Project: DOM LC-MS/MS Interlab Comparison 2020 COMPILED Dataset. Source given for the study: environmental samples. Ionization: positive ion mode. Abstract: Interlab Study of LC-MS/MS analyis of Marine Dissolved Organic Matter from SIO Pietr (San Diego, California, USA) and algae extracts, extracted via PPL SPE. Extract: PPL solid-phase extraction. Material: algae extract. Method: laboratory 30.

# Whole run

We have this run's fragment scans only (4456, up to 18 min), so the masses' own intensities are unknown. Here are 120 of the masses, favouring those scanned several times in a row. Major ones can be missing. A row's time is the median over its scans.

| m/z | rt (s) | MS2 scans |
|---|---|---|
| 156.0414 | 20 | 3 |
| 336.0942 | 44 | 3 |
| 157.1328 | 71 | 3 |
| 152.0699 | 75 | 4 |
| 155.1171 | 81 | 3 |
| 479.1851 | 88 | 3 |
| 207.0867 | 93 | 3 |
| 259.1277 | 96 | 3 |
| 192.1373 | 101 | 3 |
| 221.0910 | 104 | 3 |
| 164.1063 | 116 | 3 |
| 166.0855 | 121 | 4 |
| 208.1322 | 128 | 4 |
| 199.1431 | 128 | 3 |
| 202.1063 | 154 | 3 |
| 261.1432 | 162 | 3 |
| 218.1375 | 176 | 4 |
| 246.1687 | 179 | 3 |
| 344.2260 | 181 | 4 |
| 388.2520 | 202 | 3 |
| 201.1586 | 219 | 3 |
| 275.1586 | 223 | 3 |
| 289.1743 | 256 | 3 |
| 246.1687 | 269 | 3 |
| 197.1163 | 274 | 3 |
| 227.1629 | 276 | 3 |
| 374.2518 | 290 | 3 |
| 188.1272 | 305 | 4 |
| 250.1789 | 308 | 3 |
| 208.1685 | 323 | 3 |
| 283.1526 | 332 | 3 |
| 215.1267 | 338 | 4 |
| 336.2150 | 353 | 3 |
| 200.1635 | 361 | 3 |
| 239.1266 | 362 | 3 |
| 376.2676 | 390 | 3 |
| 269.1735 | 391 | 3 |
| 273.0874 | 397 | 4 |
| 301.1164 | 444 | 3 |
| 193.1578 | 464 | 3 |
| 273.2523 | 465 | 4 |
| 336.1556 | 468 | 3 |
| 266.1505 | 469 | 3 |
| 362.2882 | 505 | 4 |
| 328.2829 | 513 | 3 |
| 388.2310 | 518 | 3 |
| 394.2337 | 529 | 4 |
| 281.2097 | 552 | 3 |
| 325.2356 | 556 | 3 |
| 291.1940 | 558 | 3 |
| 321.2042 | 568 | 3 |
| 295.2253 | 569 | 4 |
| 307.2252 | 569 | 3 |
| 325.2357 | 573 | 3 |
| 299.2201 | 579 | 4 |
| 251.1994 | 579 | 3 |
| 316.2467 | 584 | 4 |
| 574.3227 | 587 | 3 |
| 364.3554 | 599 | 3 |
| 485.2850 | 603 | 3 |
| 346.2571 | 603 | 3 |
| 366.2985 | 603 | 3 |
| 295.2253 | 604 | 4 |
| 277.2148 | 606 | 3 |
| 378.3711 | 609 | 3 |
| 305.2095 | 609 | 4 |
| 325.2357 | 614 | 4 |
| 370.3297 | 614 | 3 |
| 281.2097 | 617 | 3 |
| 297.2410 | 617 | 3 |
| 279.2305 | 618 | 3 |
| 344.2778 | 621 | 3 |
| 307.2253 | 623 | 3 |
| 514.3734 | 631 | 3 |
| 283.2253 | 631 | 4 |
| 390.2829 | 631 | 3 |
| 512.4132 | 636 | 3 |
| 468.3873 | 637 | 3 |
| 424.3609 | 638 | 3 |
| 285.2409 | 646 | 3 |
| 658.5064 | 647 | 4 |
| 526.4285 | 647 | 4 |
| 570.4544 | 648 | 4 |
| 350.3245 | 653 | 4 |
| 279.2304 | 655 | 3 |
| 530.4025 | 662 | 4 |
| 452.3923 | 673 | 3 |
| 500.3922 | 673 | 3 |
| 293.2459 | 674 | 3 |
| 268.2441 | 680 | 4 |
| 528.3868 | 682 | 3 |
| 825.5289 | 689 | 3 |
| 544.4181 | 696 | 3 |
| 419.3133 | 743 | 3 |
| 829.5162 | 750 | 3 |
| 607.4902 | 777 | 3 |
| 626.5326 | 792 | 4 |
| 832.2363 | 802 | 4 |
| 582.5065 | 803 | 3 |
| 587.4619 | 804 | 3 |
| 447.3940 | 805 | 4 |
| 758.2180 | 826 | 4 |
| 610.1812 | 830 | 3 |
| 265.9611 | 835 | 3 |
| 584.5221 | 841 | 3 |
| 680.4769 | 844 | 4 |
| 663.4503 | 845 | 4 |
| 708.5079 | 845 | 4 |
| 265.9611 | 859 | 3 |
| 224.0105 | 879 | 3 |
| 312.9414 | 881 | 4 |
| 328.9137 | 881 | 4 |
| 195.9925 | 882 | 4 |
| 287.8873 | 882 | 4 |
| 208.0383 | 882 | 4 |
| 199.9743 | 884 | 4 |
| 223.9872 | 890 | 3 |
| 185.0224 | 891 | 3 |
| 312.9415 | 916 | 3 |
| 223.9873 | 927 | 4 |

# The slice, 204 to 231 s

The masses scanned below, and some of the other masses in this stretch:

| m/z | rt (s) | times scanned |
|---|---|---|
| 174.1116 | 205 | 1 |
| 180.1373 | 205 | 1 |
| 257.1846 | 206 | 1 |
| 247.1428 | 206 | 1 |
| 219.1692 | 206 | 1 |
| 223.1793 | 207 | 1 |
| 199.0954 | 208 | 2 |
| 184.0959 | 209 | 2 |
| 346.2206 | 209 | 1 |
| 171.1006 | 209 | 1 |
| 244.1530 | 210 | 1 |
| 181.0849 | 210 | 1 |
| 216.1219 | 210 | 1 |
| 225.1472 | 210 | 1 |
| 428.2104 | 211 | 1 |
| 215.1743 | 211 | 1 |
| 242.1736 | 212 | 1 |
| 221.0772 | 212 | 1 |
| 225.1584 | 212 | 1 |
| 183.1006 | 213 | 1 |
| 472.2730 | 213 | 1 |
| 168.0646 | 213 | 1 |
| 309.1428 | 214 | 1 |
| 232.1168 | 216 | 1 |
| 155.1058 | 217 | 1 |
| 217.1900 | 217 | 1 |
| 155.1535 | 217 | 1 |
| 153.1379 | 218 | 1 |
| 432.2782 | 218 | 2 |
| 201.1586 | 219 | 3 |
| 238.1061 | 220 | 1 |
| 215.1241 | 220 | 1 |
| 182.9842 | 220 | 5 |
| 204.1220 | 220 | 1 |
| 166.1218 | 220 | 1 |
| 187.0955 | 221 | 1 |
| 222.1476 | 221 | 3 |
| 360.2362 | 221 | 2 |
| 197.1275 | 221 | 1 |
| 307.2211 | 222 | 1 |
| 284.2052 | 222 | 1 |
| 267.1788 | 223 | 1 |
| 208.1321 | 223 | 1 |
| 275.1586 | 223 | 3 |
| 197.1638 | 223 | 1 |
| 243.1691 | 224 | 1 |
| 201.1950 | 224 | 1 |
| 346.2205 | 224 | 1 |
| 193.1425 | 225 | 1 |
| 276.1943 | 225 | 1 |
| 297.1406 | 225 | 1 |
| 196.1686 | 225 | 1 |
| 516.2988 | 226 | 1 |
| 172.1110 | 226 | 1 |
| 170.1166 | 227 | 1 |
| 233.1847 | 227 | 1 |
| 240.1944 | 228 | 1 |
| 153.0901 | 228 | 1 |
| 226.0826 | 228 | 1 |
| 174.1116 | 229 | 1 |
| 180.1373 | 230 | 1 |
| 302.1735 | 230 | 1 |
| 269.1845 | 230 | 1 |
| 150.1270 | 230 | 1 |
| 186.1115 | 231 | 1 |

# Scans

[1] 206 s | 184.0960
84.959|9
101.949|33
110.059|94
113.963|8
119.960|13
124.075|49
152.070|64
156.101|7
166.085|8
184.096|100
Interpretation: The ion is C9H14NO3+.
Peak assignments:
- 110.059 = C6H8NO+ loss of C3H6O2
- 124.075 = C7H10NO+ loss of C2H4O2
- 152.070 = C8H10NO2+ loss of CH4O
- 156.101 = C8H14NO2+ loss of CO
- 166.085 = C9H12NO2+ loss of H2O
- 184.096 = C9H14NO3+ precursor

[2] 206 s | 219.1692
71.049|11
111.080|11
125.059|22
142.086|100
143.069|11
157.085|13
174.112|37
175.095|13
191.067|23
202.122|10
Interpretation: Best ion formula, uncertain: C10H23N2O3+.
Peak assignments:
- 71.049 = C4H7O+
- 111.080 = C7H11O+
- 142.086 = C7H12NO2+
- 174.112 = C8H16NO3+ loss of C2H7N

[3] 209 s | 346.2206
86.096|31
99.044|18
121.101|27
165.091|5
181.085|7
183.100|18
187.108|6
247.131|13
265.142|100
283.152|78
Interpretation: The ion is C17H32NO6+.
Peak assignments:
- 99.044 = C5H7O2+
- 121.101 = C9H13+
- 165.091 = C10H13O2+
- 181.085 = C10H13O3+
- 183.100 = C10H15O3+
- 247.131 = C15H19O3+
- 265.142 = C15H21O4+
- 283.152 = C15H23O5+

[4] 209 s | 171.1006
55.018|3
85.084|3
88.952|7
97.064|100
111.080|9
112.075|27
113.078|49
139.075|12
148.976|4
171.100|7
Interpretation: Ion C9H15O3+, likely [M+H]+ of C9H14O3; structure open.
Peak assignments:
- 97.064 = C6H9O+ loss of C3H6O2
- 111.080 = C7H11O+ loss of C2H4O2
- 139.075 = C8H11O2+ loss of CH4O
- 171.100 = C9H15O3+ precursor

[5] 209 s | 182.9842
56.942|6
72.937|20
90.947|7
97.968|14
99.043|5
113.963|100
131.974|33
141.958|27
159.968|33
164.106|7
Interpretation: Probably not a sample metabolite as such: iron adduct ion, FeC5H7N2O2+.

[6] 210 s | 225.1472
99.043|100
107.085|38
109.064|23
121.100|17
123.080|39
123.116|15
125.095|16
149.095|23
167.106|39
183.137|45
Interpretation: Ion C13H21O3+, likely [M+H]+ of C13H20O3; structure open.
Peak assignments:
- 99.043 = C5H7O2+
- 107.085 = C8H11+
- 109.064 = C7H9O+
- 121.100 = C9H13+
- 123.080 = C8H11O+
- 123.116 = C9H15+
- 125.095 = C8H13O+
- 149.095 = C10H13O+ loss of C3H8O2
- 167.106 = C10H15O2+ loss of C3H6O
- 183.137 = C11H19O2+ loss of C2H2O

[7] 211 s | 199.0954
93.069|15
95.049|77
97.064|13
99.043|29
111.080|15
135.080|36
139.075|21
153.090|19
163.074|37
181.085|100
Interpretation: The ion is C10H15O4+.
Peak assignments:
- 93.069 = C7H9+
- 95.049 = C6H7O+
- 97.064 = C6H9O+
- 99.043 = C5H7O2+
- 111.080 = C7H11O+ loss of C3H4O3
- 135.080 = C9H11O+ loss of CH2O2 + H2O
- 139.075 = C8H11O2+ loss of C2H4O2
- 153.090 = C9H13O2+ loss of CH2O2
- 163.074 = C10H11O2+ loss of 2 H2O
- 181.085 = C10H13O3+ loss of H2O

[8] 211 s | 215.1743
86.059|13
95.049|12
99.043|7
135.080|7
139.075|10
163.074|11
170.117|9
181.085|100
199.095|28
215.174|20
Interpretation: Best ion formula, uncertain: C11H23N2O2+. This ion alone may not settle the call. Some main peaks are unassigned, so the spectrum may be mixed.

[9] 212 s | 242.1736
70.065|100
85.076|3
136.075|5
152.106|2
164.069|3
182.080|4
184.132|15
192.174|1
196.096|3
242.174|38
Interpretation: Ion C13H24NO3+, likely [M+H]+ of C13H23NO3; structure open.
Peak assignments:
- 70.065 = C4H8N+
- 184.132 = C10H18NO2+ loss of C3H6O
- 242.174 = C13H24NO3+ precursor

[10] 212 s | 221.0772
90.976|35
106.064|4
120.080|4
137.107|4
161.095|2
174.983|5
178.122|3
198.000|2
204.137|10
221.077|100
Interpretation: No annotation.

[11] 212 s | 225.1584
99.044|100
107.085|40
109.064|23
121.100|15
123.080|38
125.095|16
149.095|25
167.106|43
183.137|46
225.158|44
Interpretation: Ion C12H21N2O2+, likely [M+H]+ of C12H20N2O2; structure open.
Peak assignments:
- 99.044 = C5H7O2+
- 107.085 = C8H11+
- 109.064 = C7H9O+
- 121.100 = C9H13+
- 123.080 = C8H11O+
- 125.095 = C8H13O+
- 149.095 = C10H13O+ loss of C2H8N2O
- 167.106 = C10H15O2+ loss of C2H6N2
- 183.137 = C11H19O2+ loss of CH2N2
- 225.158 = C12H21N2O2+ precursor

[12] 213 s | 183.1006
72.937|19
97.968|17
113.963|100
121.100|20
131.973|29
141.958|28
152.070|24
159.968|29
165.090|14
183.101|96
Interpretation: Reads as inorganic or metal-containing ion.

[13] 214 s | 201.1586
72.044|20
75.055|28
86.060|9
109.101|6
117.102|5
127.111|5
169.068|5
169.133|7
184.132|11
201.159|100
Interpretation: The ion is C10H21N2O2+.
Peak assignments:
- 72.044 = C3H6NO+
- 75.055 = C2H7N2O+
- 86.060 = C4H8NO+
- 109.101 = C8H13+ loss of C2H8N2O2
- 117.102 = C5H13N2O+ loss of C5H8O
- 127.111 = C8H15O+ loss of C2H6N2O
- 169.133 = C9H17N2O+ loss of CH4O
- 184.132 = C10H18NO2+ loss of NH3
- 201.159 = C10H21N2O2+ precursor

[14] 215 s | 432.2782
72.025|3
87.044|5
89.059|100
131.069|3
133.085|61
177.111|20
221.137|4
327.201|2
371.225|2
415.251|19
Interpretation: [M+NH4]+ of C18H38O10, probably Nonaethylene glycol, OCCOCCOCCOCCOCCOCCOCCOCCOCCO. Class: Organooxygen compounds.
Peak assignments:
- 87.044 = C4H7O2+
- 89.059 = C4H9O2+ (piece *CCOCCO)
- 133.085 = C6H13O3+ (piece *CCOCCOCCO)
- 177.111 = C8H17O4+ (piece *CCOCCOCCOCCO)
- 415.251 = C18H39O10+ loss of NH3
Ranked candidates for C18H38O10 [M+NH4]+:
- 0.88 Nonaethylene glycol, OCCOCCOCCOCCOCCOCCOCCOCCOCCO
- 0.12 other

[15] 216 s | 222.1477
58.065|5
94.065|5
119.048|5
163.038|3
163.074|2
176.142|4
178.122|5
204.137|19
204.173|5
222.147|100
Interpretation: The ion is C13H20NO2+.
Peak assignments:
- 58.065 = C3H8N+
- 94.065 = C6H8N+
- 119.048 = C8H7O+
- 163.074 = C10H11O2+ loss of C3H9N
- 176.142 = C12H18N+ loss of CH2O2
- 178.122 = C11H16NO+ loss of C2H4O
- 204.137 = C13H18NO+ loss of H2O
- 222.147 = C13H20NO2+ precursor

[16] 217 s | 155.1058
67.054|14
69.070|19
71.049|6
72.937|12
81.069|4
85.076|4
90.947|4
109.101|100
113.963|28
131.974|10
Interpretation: Ion C9H15O2+, likely [M+H]+ of C9H14O2; structure open.
Peak assignments:
- 67.054 = C5H7+ loss of C4H8O2
- 69.070 = C5H9+ loss of C4H6O2
- 71.049 = C4H7O+ loss of C5H8O
- 81.069 = C6H9+ loss of C3H6O2
- 109.101 = C8H13+ loss of CH2O2

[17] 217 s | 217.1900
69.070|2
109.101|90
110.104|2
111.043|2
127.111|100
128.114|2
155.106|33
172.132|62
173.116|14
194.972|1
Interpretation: Best ion formula, uncertain: C11H25N2O2+.
Peak assignments:
- 109.101 = C8H13+
- 127.111 = C8H15O+ loss of C3H10N2O
- 172.132 = C9H18NO2+ loss of C2H7N

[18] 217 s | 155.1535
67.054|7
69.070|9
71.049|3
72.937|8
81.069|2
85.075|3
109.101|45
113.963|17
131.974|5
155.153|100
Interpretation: The ion is C9H19N2+.
Peak assignments:
- 67.054 = C5H7+ loss of C4H12N2
- 69.070 = C5H9+ loss of C4H10N2
- 81.069 = C6H9+ loss of C3H10N2
- 85.075 = C4H9N2+ loss of C5H10
- 109.101 = C8H13+ loss of CH6N2
- 155.153 = C9H19N2+ precursor

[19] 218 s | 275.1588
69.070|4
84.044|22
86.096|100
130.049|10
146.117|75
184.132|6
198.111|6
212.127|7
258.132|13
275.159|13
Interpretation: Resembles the [M+H]+ spectrum of gamma-Glutamylleucine (CC(C)CC(NC(=O)CCC(N)C(=O)O)C(=O)O, m/z 261.1445); the precursor differs by +CH2. Formula C12H22N2O5, [M+H]+. Suggests one more CH2 (methylated form or homolog).
Peak assignments:
- 84.044 = C4H6NO+
- 86.096 = C5H12N+
- 130.049 = C5H8NO3+
- 146.117 = C7H16NO2+
- 184.132 = C10H18NO2+ loss of C2H5NO3
- 198.111 = C10H16NO3+ loss of C2H7NO2
- 212.127 = C11H18NO3+ loss of CH5NO2
- 258.132 = C12H20NO5+ loss of NH3
- 275.159 = C12H23N2O5+ precursor

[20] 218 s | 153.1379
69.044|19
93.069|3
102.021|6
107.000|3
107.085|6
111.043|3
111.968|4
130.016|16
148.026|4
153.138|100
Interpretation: The ion is C9H17N2+.

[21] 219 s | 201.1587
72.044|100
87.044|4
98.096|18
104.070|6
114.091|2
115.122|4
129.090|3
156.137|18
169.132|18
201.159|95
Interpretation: Ion C10H21N2O2+, likely [M+H]+ of C10H20N2O2; structure open.
Peak assignments:
- 72.044 = C3H6NO+
- 87.044 = C4H7O2+
- 98.096 = C6H12N+
- 104.070 = C4H10NO2+ loss of C6H11N
- 115.122 = C6H15N2+ loss of C4H6O2
- 156.137 = C9H18NO+ loss of CH3NO
- 169.132 = C9H17N2O+ loss of CH4O
- 201.159 = C10H21N2O2+ precursor

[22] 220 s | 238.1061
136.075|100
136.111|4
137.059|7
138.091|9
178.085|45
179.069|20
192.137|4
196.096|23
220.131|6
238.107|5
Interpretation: [M+H]+ of C12H15NO4; best candidate, uncertain: methyl (2S)-2-acetamido-3-(4-hydroxyphenyl)propanoate, COC(=O)C(Cc1ccc(O)cc1)NC(C)=O. Class: Carboxylic acids and derivatives.
Peak assignments:
- 136.075 = C8H10NO+
- 136.111 = C9H14N+
- 137.059 = C8H9O2+
- 138.091 = C8H12NO+
- 178.085 = C10H12NO2+ loss of C2H4O2
- 179.069 = C10H11O3+ loss of C2H5NO
- 196.096 = C10H14NO3+ loss of C2H2O
- 238.107 = C12H16NO4+ precursor
Ranked candidates for C12H15NO4 [M+H]+:
- 0.64 methyl (2S)-2-acetamido-3-(4-hydroxyphenyl)propanoate, COC(=O)C(Cc1ccc(O)cc1)NC(C)=O
- 0.36 other

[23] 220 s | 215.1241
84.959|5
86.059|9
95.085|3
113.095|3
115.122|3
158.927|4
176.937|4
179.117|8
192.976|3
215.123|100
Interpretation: The ion is C9H20NaO4+. This ion alone may not settle the call.

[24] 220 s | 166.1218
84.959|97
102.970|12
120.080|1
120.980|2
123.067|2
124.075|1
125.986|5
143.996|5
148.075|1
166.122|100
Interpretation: The ion is C10H16NO+. A better scan would help confirm this. Some main peaks are unassigned, so the spectrum may be mixed.

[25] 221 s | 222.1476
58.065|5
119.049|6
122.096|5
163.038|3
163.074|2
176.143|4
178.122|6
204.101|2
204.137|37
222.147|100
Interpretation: The ion is C13H20NO2+.
Peak assignments:
- 58.065 = C3H8N+
- 119.049 = C8H7O+
- 122.096 = C8H12N+
- 163.074 = C10H11O2+ loss of C3H9N
- 176.143 = C12H18N+ loss of CH2O2
- 178.122 = C11H16NO+ loss of C2H4O
- 204.137 = C13H18NO+ loss of H2O
- 222.147 = C13H20NO2+ precursor

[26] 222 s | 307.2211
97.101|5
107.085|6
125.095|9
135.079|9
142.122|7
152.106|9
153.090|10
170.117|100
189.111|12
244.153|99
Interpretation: Fragments with one fitting formula: 142.122 C8H16NO+, 107.085 C8H11+.

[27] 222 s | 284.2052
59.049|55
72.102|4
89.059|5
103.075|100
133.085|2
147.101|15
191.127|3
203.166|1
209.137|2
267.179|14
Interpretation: [M+NH4]+ of C12H26O6, probably 2,5,8,11,14,17-Hexaoxaoctadecane, COCCOCCOCCOCCOCCOC. Class: Organooxygen compounds.
Peak assignments:
- 59.049 = C3H7O+
- 89.059 = C4H9O2+ (piece *COCCOC)
- 103.075 = C5H11O2+ (piece *CCOCCOC)
- 147.101 = C7H15O3+ (piece *CCOCCOCCOC)
- 267.179 = C12H27O6+ loss of NH3
Ranked candidates for C12H26O6 [M+NH4]+:
- 0.86 2,5,8,11,14,17-Hexaoxaoctadecane, COCCOCCOCCOCCOCCOC
- 0.14 other

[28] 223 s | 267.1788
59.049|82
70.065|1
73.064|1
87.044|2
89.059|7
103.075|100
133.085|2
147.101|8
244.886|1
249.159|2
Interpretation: Comes out with scan 27, and the two masses fit one molecule, C12H26O6, as [M+NH4]+ there and [M+H]+ here. [M+H]+ of C12H26O6; best candidate, uncertain: 2,5,8,11,14,17-Hexaoxaoctadecane, COCCOCCOCCOCCOCCOC. Class: Organooxygen compounds.
Peak assignments:
- 59.049 = C3H7O+
- 89.059 = C4H9O2+
- 103.075 = C5H11O2+
- 147.101 = C7H15O3+
Ranked candidates for C12H26O6 [M+H]+:
- 0.69 2,5,8,11,14,17-Hexaoxaoctadecane, COCCOCCOCCOCCOCCOC
- 0.31 other

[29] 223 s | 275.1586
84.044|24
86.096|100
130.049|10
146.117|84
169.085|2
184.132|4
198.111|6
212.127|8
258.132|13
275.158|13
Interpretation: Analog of gamma-Glutamylleucine (CC(C)CC(NC(=O)CCC(N)C(=O)O)C(=O)O); mass difference +14.0157, +CH2. Ion C12H23N2O5+, neutral C12H22N2O5. Reads as one more CH2 (methylated form or homolog).
Peak assignments:
- 84.044 = C4H6NO+
- 86.096 = C5H12N+
- 130.049 = C5H8NO3+
- 146.117 = C7H16NO2+
- 169.085 = C9H13O3+
- 184.132 = C10H18NO2+ loss of C2H5NO3
- 198.111 = C10H16NO3+ loss of C2H7NO2
- 212.127 = C11H18NO3+ loss of CH5NO2
- 258.132 = C12H20NO5+ loss of NH3
- 275.158 = C12H23N2O5+ precursor

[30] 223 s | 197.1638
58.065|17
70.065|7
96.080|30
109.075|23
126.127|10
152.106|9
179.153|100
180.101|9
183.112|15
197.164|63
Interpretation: The ion is C11H21N2O+.
Peak assignments:
- 58.065 = C3H8N+
- 70.065 = C4H8N+
- 96.080 = C6H10N+
- 109.075 = C6H9N2+ loss of C5H12O
- 126.127 = C8H16N+ loss of C3H5NO
- 152.106 = C9H14NO+ loss of C2H7N
- 179.153 = C11H19N2+ loss of H2O
- 197.164 = C11H21N2O+ precursor

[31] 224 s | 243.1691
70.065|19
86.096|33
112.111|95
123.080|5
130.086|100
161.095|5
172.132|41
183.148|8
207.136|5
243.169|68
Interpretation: Ion C12H23N2O3+, likely [M+H]+ of C12H22N2O3; structure open. Class: Carboxylic acids and derivatives.
Peak assignments:
- 70.065 = C4H8N+
- 86.096 = C5H12N+
- 112.111 = C7H14N+
- 123.080 = C8H11O+
- 130.086 = C6H12NO2+
- 161.095 = C11H13O+
- 172.132 = C9H18NO2+ loss of C3H5NO
- 183.148 = C10H19N2O+ loss of C2H4O2
- 243.169 = C12H23N2O3+ precursor

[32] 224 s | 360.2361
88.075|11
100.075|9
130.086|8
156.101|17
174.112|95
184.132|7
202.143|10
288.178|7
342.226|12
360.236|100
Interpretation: Ion C18H34NO6+, likely [M+H]+ of C18H33NO6; structure open.
Peak assignments:
- 88.075 = C4H10NO+
- 100.075 = C5H10NO+
- 130.086 = C6H12NO2+
- 156.101 = C8H14NO2+
- 174.112 = C8H16NO3+
- 184.132 = C10H18NO2+
- 202.143 = C10H20NO3+
- 342.226 = C18H32NO5+ loss of H2O
- 360.236 = C18H34NO6+ precursor

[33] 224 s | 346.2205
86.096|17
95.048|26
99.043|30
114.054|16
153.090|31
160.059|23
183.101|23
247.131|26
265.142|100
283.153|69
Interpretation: Best ion formula, uncertain: C17H32NO6+.
Peak assignments:
- 95.048 = C6H7O+
- 99.043 = C5H7O2+
- 153.090 = C9H13O2+
- 160.059 = C6H10NO4+
- 183.101 = C10H15O3+
- 247.131 = C15H19O3+
- 265.142 = C15H21O4+
- 283.153 = C15H23O5+

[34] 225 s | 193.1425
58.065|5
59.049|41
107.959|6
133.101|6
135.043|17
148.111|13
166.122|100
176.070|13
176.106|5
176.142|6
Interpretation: The ion is C9H21O4+. A better scan would help confirm this. Some main peaks are unassigned, so the spectrum may be mixed.

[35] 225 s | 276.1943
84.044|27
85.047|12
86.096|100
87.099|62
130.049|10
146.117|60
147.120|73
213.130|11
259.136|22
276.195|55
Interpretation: Best ion formula, uncertain: C17H26NO2+. This ion alone may not settle the call.
Peak assignments:
- 84.044 = C4H6NO+
- 86.096 = C5H12N+
- 146.117 = C7H16NO2+
- 276.195 = C17H26NO2+ precursor

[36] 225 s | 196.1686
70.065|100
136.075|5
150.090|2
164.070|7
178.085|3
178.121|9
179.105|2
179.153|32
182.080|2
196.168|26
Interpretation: Best ion formula, uncertain: C12H22NO+.
Peak assignments:
- 70.065 = C4H8N+
- 196.168 = C12H22NO+ precursor

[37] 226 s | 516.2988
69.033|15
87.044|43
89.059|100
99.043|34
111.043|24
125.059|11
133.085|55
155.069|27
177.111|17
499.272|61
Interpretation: Best ion formula, uncertain: C22H46NO12+.
Peak assignments:
- 69.033 = C4H5O+
- 87.044 = C4H7O2+
- 89.059 = C4H9O2+
- 99.043 = C5H7O2+
- 111.043 = C6H7O2+
- 125.059 = C7H9O2+
- 133.085 = C6H13O3+
- 155.069 = C8H11O3+
- 177.111 = C8H17O4+
- 499.272 = C22H43O12+ loss of NH3
Ranked candidates for C22H42O12 [M+NH4]+:
- 0.28 OCCOCCOCCOCCOC1COC2C(OCCOCCOCCOCCO)COC12
- 0.06 O=C(CCCCC(=O)OCCOCCOCCOCCO)OCCOCCOCCOCCO
- 0.03 OCCOCCOCCOCCOCCOC1COC2C(OCCOCCOCCO)COC12 (in silico)
- 0.63 other

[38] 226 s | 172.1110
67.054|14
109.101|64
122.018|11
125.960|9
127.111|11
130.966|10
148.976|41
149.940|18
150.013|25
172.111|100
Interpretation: Best ion formula, uncertain: C12H14N+. The call may need more than this one scan.

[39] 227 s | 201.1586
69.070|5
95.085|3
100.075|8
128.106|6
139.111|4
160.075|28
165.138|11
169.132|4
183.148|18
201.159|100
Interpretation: Best ion formula, uncertain: C10H21N2O2+.
Peak assignments:
- 69.070 = C5H9+
- 95.085 = C7H11+
- 100.075 = C5H10NO+
- 128.106 = C7H14NO+ loss of C3H7NO
- 139.111 = C9H15O+ loss of CH6N2O
- 165.138 = C10H17N2+ loss of 2 H2O
- 169.132 = C9H17N2O+ loss of CH4O
- 183.148 = C10H19N2O+ loss of H2O
- 201.159 = C10H21N2O2+ precursor

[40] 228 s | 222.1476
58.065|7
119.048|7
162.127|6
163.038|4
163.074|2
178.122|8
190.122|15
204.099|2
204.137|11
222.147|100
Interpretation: The ion is C13H20NO2+.
Peak assignments:
- 58.065 = C3H8N+
- 119.048 = C8H7O+
- 162.127 = C11H16N+ loss of C2H4O2
- 163.074 = C10H11O2+ loss of C3H9N
- 178.122 = C11H16NO+ loss of C2H4O
- 190.122 = C12H16NO+ loss of CH4O
- 204.137 = C13H18NO+ loss of H2O
- 222.147 = C13H20NO2+ precursor

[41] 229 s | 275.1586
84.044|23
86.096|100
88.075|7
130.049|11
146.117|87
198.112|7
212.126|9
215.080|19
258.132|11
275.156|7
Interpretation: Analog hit: gamma-Glutamylleucine | CC(C)CC(NC(=O)CCC(N)C(=O)O)C(=O)O | [M+H]+ | delta +14.0157 | +CH2. So [M+H]+ of C12H22N2O5. Probably one more CH2 (methylated form or homolog); the site is not known. The link is tentative.
Peak assignments:
- 84.044 = C4H6NO+
- 86.096 = C5H12N+
- 130.049 = C5H8NO3+
- 146.117 = C7H16NO2+
- 198.112 = C10H16NO3+ loss of C2H7NO2
- 212.126 = C11H18NO3+ loss of CH5NO2
- 258.132 = C12H20NO5+ loss of NH3
- 275.156 = C12H23N2O5+ precursor

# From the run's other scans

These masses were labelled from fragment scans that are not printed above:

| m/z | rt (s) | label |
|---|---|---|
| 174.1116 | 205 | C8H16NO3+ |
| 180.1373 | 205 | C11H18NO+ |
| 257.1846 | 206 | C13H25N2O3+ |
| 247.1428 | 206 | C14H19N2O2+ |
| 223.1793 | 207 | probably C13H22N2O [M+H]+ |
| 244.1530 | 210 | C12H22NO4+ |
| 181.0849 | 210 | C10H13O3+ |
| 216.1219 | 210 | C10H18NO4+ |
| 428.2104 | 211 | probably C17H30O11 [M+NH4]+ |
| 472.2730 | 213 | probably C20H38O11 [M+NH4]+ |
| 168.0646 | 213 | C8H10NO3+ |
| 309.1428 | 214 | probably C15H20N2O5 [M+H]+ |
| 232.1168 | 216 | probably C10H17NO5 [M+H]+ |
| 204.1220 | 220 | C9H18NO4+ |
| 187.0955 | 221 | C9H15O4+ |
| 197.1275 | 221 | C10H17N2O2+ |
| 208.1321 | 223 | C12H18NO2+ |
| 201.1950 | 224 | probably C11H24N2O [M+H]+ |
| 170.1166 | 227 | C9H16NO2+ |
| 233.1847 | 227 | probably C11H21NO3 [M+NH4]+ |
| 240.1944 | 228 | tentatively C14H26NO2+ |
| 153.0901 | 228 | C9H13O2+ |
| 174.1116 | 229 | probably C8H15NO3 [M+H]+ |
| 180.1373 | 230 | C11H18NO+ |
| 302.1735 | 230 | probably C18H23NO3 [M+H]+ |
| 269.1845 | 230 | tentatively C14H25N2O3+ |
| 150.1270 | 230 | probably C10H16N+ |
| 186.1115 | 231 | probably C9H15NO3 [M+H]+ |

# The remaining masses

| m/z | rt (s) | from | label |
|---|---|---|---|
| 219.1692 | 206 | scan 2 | tentatively C10H23N2O3+ |
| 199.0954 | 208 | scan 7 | C10H15O4+ |
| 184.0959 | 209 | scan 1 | C9H14NO3+ |
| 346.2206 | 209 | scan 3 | C17H32NO6+ |
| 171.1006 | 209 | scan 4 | probably C9H14O3 [M+H]+ |
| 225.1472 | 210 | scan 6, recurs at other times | probably C13H20O3 [M+H]+ (perhaps background, or a peak's tail) |
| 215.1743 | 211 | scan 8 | tentatively C11H23N2O2+ (the spectrum may be mixed) |
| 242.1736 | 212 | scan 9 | probably C13H23NO3 [M+H]+ |
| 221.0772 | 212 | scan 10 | unknown |
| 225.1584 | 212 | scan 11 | probably C12H20N2O2 [M+H]+ |
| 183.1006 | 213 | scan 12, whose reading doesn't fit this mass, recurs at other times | unknown (perhaps background, or a peak's tail) |
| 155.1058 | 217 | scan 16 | probably C9H14O2 [M+H]+ |
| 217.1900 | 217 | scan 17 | tentatively C11H25N2O2+ |
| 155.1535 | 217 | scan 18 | C9H19N2+ |
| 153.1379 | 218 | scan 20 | probably C9H17N2+ |
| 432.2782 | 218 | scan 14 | likely Nonaethylene glycol, C18H38O10 [M+NH4]+, usually a lab contaminant |
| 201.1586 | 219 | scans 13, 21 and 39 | probably C10H20N2O2 [M+H]+ |
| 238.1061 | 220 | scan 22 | tentatively methyl (2S)-2-acetamido-3-(4-hydroxyphenyl)propanoate, C12H15NO4 [M+H]+ |
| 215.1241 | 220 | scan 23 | probably C9H20NaO4+ |
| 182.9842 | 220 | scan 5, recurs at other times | probably an iron adduct ion (perhaps background, or a peak's tail) |
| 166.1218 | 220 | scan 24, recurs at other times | probably C10H16NO+ (the spectrum may be mixed) (perhaps background, or a peak's tail) |
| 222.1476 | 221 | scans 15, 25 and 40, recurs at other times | C13H20NO2+ (perhaps background, or a peak's tail) |
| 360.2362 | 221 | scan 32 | probably C18H33NO6 [M+H]+ |
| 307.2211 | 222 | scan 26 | unknown |
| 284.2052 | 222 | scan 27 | likely 2,5,8,11,14,17-Hexaoxaoctadecane, C12H26O6 [M+NH4]+, usually a lab contaminant |
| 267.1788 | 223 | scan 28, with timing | probably [M+H]+ of the molecule that gives 284.2052 (likely 2,5,8,11,14,17-Hexaoxaoctadecane), usually a lab contaminant |
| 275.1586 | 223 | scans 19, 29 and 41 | probably C12H22N2O5 [M+H]+ |
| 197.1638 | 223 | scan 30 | C11H21N2O+ |
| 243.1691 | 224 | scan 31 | probably C12H22N2O3 [M+H]+ |
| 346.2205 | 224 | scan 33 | tentatively C17H32NO6+ |
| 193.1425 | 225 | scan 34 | probably C9H21O4+ (the spectrum may be mixed) |
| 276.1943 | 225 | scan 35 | tentatively C17H26NO2+ |
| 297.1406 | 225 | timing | probably [M+Na]+ of the molecule that gives 275.1586 (C12H22N2O5) |
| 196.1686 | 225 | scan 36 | tentatively C12H22NO+ |
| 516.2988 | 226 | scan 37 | tentatively C22H46NO12+ |
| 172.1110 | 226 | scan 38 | tentatively C12H14N+ |
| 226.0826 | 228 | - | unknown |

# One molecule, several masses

- At 222 s, 2 masses probably come from one molecule, likely 2,5,8,11,14,17-Hexaoxaoctadecane (C12H26O6), usually a lab contaminant: 284.2052 [M+NH4]+ and 267.1788 [M+H]+.
- At 223 s, 2 masses probably come from one molecule, C12H22N2O5: 275.1586 [M+H]+ and 297.1406 [M+Na]+.